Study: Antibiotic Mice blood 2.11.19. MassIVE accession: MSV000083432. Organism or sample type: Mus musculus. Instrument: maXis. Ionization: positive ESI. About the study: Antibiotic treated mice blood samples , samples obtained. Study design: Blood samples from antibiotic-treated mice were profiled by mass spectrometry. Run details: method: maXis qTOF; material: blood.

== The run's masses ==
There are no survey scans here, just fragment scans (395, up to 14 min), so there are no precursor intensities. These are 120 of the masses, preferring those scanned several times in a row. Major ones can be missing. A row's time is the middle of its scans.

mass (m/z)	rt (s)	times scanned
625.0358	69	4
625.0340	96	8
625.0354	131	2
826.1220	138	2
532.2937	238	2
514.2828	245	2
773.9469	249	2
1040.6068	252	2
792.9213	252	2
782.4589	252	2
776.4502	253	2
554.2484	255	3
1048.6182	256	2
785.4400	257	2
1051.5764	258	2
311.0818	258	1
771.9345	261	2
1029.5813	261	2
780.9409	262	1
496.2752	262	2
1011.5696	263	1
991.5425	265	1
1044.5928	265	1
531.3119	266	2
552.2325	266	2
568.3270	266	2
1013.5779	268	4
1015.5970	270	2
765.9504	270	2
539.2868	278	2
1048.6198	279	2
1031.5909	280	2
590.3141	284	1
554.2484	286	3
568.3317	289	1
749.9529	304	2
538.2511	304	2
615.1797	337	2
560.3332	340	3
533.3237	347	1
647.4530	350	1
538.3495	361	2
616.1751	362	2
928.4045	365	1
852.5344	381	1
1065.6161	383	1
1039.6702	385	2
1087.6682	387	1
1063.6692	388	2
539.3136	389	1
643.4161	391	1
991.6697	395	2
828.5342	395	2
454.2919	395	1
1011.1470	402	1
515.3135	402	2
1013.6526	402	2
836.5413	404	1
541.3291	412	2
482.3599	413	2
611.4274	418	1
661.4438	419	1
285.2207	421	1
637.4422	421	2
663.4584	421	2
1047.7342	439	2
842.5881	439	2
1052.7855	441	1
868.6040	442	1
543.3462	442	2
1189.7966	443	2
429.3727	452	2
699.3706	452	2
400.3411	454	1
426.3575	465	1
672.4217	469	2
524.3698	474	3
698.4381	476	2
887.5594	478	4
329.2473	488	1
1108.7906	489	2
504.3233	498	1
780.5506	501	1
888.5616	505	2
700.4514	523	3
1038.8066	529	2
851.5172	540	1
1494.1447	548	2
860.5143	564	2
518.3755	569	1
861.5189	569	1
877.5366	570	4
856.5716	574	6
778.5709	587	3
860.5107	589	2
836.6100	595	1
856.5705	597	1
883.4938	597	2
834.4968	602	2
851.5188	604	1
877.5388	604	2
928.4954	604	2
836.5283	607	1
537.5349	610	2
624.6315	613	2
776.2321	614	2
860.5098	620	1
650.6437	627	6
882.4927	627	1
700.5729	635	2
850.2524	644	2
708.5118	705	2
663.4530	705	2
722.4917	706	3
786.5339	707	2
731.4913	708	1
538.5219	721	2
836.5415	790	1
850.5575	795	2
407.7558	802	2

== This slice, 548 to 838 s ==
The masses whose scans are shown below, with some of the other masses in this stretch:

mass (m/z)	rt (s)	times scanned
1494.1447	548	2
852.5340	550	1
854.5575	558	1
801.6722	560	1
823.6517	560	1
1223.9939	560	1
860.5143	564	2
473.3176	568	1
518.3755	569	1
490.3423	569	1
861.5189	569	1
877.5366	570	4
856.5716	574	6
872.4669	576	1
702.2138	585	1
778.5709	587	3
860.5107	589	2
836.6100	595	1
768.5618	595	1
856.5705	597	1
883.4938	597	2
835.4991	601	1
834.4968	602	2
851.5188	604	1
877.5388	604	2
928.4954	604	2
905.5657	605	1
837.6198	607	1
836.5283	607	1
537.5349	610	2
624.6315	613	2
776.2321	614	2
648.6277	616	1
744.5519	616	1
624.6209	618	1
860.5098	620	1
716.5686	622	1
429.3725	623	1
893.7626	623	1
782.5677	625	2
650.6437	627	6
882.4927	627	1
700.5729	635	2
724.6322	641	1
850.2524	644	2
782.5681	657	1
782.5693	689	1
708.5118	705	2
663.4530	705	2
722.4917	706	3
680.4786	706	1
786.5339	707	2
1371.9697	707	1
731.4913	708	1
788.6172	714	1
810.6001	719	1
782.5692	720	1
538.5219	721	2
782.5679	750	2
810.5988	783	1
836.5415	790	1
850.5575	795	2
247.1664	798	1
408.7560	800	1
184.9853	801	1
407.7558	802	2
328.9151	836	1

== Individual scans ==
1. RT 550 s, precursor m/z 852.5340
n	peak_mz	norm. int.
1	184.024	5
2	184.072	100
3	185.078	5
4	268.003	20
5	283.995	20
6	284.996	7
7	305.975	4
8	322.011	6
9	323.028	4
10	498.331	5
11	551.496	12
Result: A weak lead: PC 38:7;O3, C46H78NO11P, [M+H]+. A better scan would help confirm this. (p = 0.54).
Peak assignments: 184.024 C7H6NO5+; 283.995 C10H7NO7P+; 498.331 C27H49NO5P+

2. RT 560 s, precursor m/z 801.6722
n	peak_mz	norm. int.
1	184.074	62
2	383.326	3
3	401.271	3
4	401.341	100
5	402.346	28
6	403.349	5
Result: The ion at 401.341 would be the monomer if this is a proton-bound dimer. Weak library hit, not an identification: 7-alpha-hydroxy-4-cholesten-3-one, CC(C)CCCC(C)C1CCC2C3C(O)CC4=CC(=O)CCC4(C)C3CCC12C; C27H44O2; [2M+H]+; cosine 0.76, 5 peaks.

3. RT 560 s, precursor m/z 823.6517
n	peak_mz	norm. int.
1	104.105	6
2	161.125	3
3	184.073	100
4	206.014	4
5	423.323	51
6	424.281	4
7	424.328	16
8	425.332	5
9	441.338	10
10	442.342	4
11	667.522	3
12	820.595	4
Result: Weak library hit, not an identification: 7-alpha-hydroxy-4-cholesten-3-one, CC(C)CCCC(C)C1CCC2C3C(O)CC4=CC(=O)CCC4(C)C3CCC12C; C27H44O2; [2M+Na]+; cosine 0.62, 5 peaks.

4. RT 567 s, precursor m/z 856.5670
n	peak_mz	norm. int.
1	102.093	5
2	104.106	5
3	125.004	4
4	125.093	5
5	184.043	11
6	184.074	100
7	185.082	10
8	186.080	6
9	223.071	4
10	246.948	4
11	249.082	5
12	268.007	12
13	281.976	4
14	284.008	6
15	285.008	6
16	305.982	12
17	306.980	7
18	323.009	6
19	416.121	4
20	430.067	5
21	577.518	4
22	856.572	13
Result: Likely formula C46H82NO11P ([M+H]+, ion C46H83NO11P+). (p = 0.73).
Peak assignments: 104.106 C5H14NO+; 577.518 C37H69O4+; 856.572 C46H83NO11P+ precursor

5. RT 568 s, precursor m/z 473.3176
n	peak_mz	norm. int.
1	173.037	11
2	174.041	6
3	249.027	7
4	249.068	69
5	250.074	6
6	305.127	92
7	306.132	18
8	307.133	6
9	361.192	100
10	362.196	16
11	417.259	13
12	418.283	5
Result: Likely formula C29H45O3P ([M+H]+, ion C29H46O3P+). (p = 0.93). Class: Benzene and substituted derivatives.
Peak assignments: 305.127 C17H22O3P+; 361.192 C21H30O3P+
Chance of each structure for C29H45O3P [M+H]+: CC(C)(C)c1ccc(OP(C)(=O)Oc2ccc(C(C)(C)C)cc2C(C)(C)C)c(C(C)(C)C)c1, p=0.25; bis(2,4-ditert-butylphenyl) methyl phosphite, COP(Oc1ccc(C(C)(C)C)cc1C(C)(C)C)Oc1ccc(C(C)(C)C)cc1C(C)(C)C, p=0.14; Cc1cc(C(C)(C)C)c(OP(O)Oc2ccc(C(C)(C)C)cc2C(C)(C)C)c(C(C)(C)C)c1, p=0.11; something else, p=0.50

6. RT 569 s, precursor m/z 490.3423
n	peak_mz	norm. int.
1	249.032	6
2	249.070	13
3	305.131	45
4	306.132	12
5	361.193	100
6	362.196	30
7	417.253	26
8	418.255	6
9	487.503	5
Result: Comes out with scan 5, and together they fit one molecule, C29H45O3P, as [M+H]+ there and [M+NH4]+ here. That would make the ion C29H49NO3P+.
Peak assignments: 305.131 C17H22O3P+; 361.193 C21H30O3P+; 417.253 C25H38O3P+

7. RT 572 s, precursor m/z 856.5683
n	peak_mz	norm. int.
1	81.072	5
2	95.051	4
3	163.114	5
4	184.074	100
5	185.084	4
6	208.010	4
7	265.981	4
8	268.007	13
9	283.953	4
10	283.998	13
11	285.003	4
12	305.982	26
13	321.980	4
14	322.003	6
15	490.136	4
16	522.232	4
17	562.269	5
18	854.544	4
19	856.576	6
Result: Ion formula probably C46H83NO11P+. A better scan would help confirm this. (p = 0.74)

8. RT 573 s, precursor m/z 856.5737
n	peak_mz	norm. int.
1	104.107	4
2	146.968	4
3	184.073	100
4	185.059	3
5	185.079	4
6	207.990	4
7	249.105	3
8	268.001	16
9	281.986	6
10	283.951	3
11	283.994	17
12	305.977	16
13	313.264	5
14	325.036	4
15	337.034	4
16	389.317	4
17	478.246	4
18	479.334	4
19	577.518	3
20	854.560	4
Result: Ion formula probably C46H83NO11P+. A better scan would help confirm this. (p = 0.73).
Peak assignments: 268.001 C10H7NO6P+; 283.994 C10H7NO7P+; 479.334 C28H47O6+

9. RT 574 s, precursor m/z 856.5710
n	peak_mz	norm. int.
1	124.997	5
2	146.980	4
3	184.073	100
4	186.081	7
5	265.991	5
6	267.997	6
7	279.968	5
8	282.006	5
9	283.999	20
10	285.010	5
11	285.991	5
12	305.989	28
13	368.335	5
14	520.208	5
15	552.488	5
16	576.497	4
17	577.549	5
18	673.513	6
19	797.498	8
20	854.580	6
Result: Likely formula C46H82NO11P ([M+H]+, ion C46H83NO11P+). (p = 0.73).
Peak assignments: 576.497 C36H66NO4+; 797.498 C43H74O11P+

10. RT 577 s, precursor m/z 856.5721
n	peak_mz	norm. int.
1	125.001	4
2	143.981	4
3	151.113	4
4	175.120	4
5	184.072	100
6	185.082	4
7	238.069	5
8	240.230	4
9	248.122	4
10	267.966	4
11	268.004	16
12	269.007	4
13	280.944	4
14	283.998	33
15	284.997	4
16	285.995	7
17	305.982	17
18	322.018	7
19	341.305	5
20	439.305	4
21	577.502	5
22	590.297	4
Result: Ion formula probably C46H83NO11P+. (p = 0.52).
Peak assignments: 238.069 C11H12NO5+; 268.004 C3H11NO11P+; 285.995 C6H9NO10P+; 341.305 C21H41O3+; 577.502 C33H69O7+

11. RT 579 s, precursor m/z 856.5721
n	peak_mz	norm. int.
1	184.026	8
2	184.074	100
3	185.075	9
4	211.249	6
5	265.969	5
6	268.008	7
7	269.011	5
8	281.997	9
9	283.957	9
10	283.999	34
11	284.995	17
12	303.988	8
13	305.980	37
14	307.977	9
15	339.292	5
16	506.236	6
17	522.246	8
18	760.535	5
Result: Ion formula probably C46H83NO11P+. A better scan would help confirm this. (p = 0.70).
Peak assignments: 265.969 C6H5NO9P+; 268.008 C10H6NO8+; 522.246 C23H41NO10P+

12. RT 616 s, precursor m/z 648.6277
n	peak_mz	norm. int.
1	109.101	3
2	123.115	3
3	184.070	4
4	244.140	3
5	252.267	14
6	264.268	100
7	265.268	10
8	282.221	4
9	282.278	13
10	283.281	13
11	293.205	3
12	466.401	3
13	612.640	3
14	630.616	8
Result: The fragments point to ceramide: Cer 18:1;O2/24:1, C42H81NO3, [M+H]+. Double-bond positions are not determined.
Peak assignments: 252.267 C17H34N+; 264.268 C18H34N+; 282.278 C18H36NO+; 630.616 C42H80NO2+

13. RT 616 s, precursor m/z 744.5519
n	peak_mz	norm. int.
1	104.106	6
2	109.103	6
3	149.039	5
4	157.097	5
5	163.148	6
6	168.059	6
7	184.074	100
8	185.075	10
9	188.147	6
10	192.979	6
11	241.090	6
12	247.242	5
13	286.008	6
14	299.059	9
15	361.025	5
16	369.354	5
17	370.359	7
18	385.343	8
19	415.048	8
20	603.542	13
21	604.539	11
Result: Ion formula C41H79NO8P+; adduct and structure open. (p = 0.99). Class: Glycerophospholipids.
Peak assignments: 104.106 C5H14NO+; 163.148 C12H19+; 247.242 C18H31+; 385.343 C27H45O+; 604.539 C35H75NO4P+

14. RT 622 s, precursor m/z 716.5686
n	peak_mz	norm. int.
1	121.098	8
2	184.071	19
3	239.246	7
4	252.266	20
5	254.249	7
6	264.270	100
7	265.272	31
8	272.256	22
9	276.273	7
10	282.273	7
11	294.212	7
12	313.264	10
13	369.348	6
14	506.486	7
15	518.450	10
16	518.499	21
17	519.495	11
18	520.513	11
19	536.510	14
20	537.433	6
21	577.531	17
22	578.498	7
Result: Ion formula C40H78NO9+; adduct and structure open. A better scan would help confirm this.

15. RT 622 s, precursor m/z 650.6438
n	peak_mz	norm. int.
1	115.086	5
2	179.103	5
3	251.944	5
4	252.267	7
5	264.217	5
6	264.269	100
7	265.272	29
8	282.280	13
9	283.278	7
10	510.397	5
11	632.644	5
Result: Fragments are those of a ceramide. Mass fits Cer 18:1;O2/24:0, C42H83NO3, as [M+H]+. Double-bond positions are not determined.
Peak assignments: 252.267 C17H34N+; 264.269 C18H34N+

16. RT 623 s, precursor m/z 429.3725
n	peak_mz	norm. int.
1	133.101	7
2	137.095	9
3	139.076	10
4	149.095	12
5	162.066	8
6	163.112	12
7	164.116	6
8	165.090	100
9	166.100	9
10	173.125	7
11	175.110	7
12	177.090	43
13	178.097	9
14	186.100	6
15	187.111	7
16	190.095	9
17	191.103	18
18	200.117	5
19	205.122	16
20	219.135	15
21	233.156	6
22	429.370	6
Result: Ion formula probably C29H49O2+. (p = 0.80). Class: Prenol lipids.
Peak assignments: 133.101 C10H13+; 137.095 C9H13O+; 139.076 C8H11O2+; 149.095 C10H13O+; 165.090 C10H13O2+; 175.110 C12H15O+; 177.090 C11H13O2+; 187.111 C13H15O+; 205.122 C13H17O2+; 429.370 C29H49O2+ precursor

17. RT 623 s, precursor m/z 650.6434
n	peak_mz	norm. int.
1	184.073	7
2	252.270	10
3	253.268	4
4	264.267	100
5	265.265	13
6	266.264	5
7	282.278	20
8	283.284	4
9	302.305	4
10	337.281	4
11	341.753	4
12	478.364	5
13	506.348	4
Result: The fragments point to ceramide: Cer 18:1;O2/24:0, C42H83NO3, [M+H]+.
Peak assignments: 264.267 C18H34N+; 282.278 C18H36NO+

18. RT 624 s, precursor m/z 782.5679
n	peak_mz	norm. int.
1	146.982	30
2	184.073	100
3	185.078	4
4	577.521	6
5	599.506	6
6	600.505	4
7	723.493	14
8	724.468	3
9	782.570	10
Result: Ion formula C42H82NNaO8P+; adduct and structure open. (p = 0.97). Class: Glycerophospholipids.
Peak assignments: 146.982 C2H5NaO4P+; 723.493 C39H73NaO8P+; 782.570 C42H82NNaO8P+ precursor

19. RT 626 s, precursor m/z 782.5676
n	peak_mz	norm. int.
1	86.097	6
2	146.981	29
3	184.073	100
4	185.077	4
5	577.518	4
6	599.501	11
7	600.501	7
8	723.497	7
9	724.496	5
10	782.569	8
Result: Ion formula C42H82NNaO8P+; adduct and structure open. (p = 0.97). Class: Glycerophospholipids.
Peak assignments: 86.097 C5H12N+; 146.981 C2H5NaO4P+; 782.569 C42H82NNaO8P+ precursor

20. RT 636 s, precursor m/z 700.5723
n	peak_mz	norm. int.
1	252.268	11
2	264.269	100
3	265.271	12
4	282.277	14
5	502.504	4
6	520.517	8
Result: hexosylceramide; HexCer 18:1;O2/16:0; C40H77NO8; [M+H]+. Double-bond positions are not determined.
Peak assignments: 252.268 C17H34N+; 264.269 C18H34N+; 282.277 C18H36NO+

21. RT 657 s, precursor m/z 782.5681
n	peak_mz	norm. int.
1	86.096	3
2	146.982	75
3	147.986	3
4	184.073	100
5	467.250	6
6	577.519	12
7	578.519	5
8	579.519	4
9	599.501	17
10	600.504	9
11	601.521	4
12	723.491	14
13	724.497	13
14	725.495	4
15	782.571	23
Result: Ion formula C42H82NNaO8P+; adduct and structure open. (p = 0.97). Class: Glycerophospholipids.
Peak assignments: 146.982 C2H5NaO4P+; 467.250 C23H41NaO6P+; 577.519 C37H69O4+; 600.504 C33H72NNaO4P+; 723.491 C39H73NaO8P+

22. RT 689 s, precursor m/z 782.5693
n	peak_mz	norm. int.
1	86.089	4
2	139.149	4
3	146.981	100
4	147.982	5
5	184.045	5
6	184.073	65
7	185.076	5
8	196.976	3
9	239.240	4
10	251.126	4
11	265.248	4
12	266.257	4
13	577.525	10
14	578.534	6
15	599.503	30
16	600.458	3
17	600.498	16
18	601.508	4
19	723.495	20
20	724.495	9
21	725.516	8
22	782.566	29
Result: Lipid PC 34:1 (C42H82NO8P, [M+Na]+); chains and positions are not fixed. (p = 0.92).
Peak assignments: 146.981 C2H5NaO4P+; 265.248 C16H34NaO+; 599.503 C39H67O4+; 723.495 C39H73NaO8P+; 782.566 C42H82NNaO8P+ precursor

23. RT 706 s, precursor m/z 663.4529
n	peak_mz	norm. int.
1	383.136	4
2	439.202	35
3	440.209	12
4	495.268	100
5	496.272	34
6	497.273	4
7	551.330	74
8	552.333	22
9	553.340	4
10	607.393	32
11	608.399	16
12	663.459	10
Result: [M+H]+, C42H63O4P, CC(C)(C)c1ccc(OP(=O)(Oc2ccc(C(C)(C)C)cc2C(C)(C)C)Oc2ccc(C(C)(C)C)cc2C(C)(C)C)c(C(C)(C)C)c1, Tris(2,4-di-tert-butylphenyl)phosphate [level 2] Isomers are not excluded. (Organic phosphoric acids and derivatives).
Peak assignments: 439.202 C26H32O4P+; 440.209 C26H33O4P+•; 495.268 C30H40O4P+; 551.330 C34H48O4P+; 553.340 C34H50O4P+; 607.393 C38H56O4P+; 608.399 C38H57O4P+•; 663.459 C42H64O4P+ precursor

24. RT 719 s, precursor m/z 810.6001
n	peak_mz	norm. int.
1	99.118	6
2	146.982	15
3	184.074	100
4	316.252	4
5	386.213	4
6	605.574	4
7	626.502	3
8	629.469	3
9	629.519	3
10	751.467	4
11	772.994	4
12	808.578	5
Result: Lipid PC 38:4 (C46H84NO8P, [M+H]+); chains and positions are not fixed. (p = 1.00)

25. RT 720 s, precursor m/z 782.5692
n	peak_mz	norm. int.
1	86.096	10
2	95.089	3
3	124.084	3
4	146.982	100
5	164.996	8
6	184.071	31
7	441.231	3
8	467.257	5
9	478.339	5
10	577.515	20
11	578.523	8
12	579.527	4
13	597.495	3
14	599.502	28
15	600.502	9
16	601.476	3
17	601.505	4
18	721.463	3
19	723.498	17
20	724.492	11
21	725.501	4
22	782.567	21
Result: Likely formula C42H82NO8P ([M+Na]+, ion C42H82NNaO8P+). (p = 0.94). Class: Glycerophospholipids.
Peak assignments: 86.096 C5H12N+; 146.982 C2H5NaO4P+; 478.339 C26H50NNaO3P+; 782.567 C42H82NNaO8P+ precursor

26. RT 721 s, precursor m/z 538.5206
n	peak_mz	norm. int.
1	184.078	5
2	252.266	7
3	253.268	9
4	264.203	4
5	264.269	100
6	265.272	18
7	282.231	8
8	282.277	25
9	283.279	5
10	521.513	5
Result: Lipid: Cer 18:1;O2/16:0 (C34H67NO3, [M+H]+).
Peak assignments: 264.269 C18H34N+; 282.277 C18H36NO+

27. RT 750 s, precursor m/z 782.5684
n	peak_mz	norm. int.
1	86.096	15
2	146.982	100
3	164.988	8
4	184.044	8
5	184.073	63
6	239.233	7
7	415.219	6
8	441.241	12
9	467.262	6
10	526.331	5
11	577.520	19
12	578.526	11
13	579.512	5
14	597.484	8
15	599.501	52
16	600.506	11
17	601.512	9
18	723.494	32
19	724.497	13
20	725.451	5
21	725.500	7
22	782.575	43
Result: Lipid PC 34:1 (C42H82NO8P, [M+Na]+); chains and positions are not fixed. (p = 0.92).
Peak assignments: 86.096 C5H12N+; 146.982 C2H5NaO4P+; 723.494 C39H73NaO8P+

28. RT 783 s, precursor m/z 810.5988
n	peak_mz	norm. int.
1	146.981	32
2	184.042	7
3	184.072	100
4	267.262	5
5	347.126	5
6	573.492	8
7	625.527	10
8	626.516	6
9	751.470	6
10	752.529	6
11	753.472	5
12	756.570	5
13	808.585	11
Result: Likely formula C46H84NO8P ([M+H]+, ion C46H85NO8P+). (p = 0.89). Class: Glycerophospholipids.
Peak assignments: 625.527 C38H74O4P+; 756.570 C46H79NO5P+

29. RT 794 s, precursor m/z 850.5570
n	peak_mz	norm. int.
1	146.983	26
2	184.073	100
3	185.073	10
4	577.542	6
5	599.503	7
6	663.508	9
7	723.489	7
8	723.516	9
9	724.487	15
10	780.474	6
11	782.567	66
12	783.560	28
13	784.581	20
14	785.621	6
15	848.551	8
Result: A weak lead: PS 41:6, C47H80NO10P, [M+H]+. A better scan would help confirm this. (p = 0.68).
Peak assignments: 146.983 C4H4O4P+; 599.503 C39H67O4+; 663.508 C40H72O5P+; 724.487 C40H71NO8P+; 780.474 C42H71NO10P+

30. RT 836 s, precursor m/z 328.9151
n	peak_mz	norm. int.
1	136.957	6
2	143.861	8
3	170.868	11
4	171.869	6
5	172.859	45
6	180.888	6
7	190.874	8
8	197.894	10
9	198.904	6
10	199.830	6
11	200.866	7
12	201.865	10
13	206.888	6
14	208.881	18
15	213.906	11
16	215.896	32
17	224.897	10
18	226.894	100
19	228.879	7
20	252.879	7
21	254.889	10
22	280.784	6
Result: Reads as inorganic or metal-containing ion. (p = 0.80)

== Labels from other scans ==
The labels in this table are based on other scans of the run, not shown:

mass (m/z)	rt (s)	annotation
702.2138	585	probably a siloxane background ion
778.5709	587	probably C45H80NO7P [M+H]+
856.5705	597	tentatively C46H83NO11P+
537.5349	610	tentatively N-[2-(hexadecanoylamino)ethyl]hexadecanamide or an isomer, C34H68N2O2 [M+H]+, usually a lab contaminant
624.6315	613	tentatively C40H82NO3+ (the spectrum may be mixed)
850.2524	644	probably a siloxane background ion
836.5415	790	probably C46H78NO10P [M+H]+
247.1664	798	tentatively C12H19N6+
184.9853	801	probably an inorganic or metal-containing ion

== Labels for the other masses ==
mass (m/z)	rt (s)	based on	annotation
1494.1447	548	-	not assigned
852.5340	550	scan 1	tentatively PC 38:7;O3, C46H78NO11P [M+H]+
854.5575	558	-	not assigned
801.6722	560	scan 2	not assigned
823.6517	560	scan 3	not assigned
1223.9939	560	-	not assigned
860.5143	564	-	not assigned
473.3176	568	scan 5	probably C29H45O3P [M+H]+
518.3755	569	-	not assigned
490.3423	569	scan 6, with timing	probably [M+NH4]+ of the molecule that gives 473.3176 (C29H45O3P)
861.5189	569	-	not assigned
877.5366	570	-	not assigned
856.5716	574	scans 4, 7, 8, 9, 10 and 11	probably C46H82NO11P [M+H]+
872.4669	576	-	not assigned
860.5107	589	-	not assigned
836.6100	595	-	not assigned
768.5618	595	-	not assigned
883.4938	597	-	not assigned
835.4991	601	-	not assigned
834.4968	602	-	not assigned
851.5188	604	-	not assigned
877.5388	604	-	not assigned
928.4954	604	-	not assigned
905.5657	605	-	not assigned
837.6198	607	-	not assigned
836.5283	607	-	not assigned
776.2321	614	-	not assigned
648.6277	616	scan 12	Cer 18:1;O2/24:1, C42H81NO3 [M+H]+
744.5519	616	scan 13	C41H79NO8P+
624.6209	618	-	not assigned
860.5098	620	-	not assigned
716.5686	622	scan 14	probably C40H78NO9+
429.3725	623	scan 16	tentatively C29H49O2+
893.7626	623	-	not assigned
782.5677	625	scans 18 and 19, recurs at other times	C42H82NNaO8P+ (perhaps background, or a peak's tail)
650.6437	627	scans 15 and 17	Cer 18:1;O2/24:0, C42H83NO3 [M+H]+
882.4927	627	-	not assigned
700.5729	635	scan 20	HexCer 18:1;O2/16:0, C40H77NO8 [M+H]+
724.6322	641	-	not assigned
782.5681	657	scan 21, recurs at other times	C42H82NNaO8P+ (perhaps background, or a peak's tail)
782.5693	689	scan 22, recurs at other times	PC 34:1, C42H82NO8P [M+Na]+ (perhaps background, or a peak's tail)
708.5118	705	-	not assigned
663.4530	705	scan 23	putatively Tris(2,4-di-tert-butylphenyl)phosphate, C42H63O4P [M+H]+, usually a lab contaminant
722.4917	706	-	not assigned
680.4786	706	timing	probably [M+NH4]+ of the molecule that gives 663.4530 (putatively Tris(2,4-di-tert-butylphenyl)phosphate), usually a lab contaminant
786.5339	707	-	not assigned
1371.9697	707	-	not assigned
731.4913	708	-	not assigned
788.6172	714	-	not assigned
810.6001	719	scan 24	PC 38:4, C46H84NO8P [M+H]+
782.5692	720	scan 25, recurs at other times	probably C42H82NO8P [M+Na]+ (perhaps background, or a peak's tail)
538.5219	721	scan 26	Cer 18:1;O2/16:0, C34H67NO3 [M+H]+
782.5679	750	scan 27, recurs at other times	PC 34:1, C42H82NO8P [M+Na]+ (perhaps background, or a peak's tail)
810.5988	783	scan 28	probably C46H84NO8P [M+H]+
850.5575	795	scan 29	tentatively PS 41:6, C47H80NO10P [M+H]+
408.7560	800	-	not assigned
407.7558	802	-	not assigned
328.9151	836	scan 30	probably an inorganic or metal-containing ion

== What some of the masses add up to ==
- At 568 s, 2 masses probably come from one molecule, C29H45O3P: 473.3176 [M+H]+ and 490.3423 [M+NH4]+.
- At 705 s, 2 masses probably come from one molecule, putatively Tris(2,4-di-tert-butylphenyl)phosphate (C42H63O4P), usually a lab contaminant: 663.4530 [M+H]+ and 680.4786 [M+NH4]+.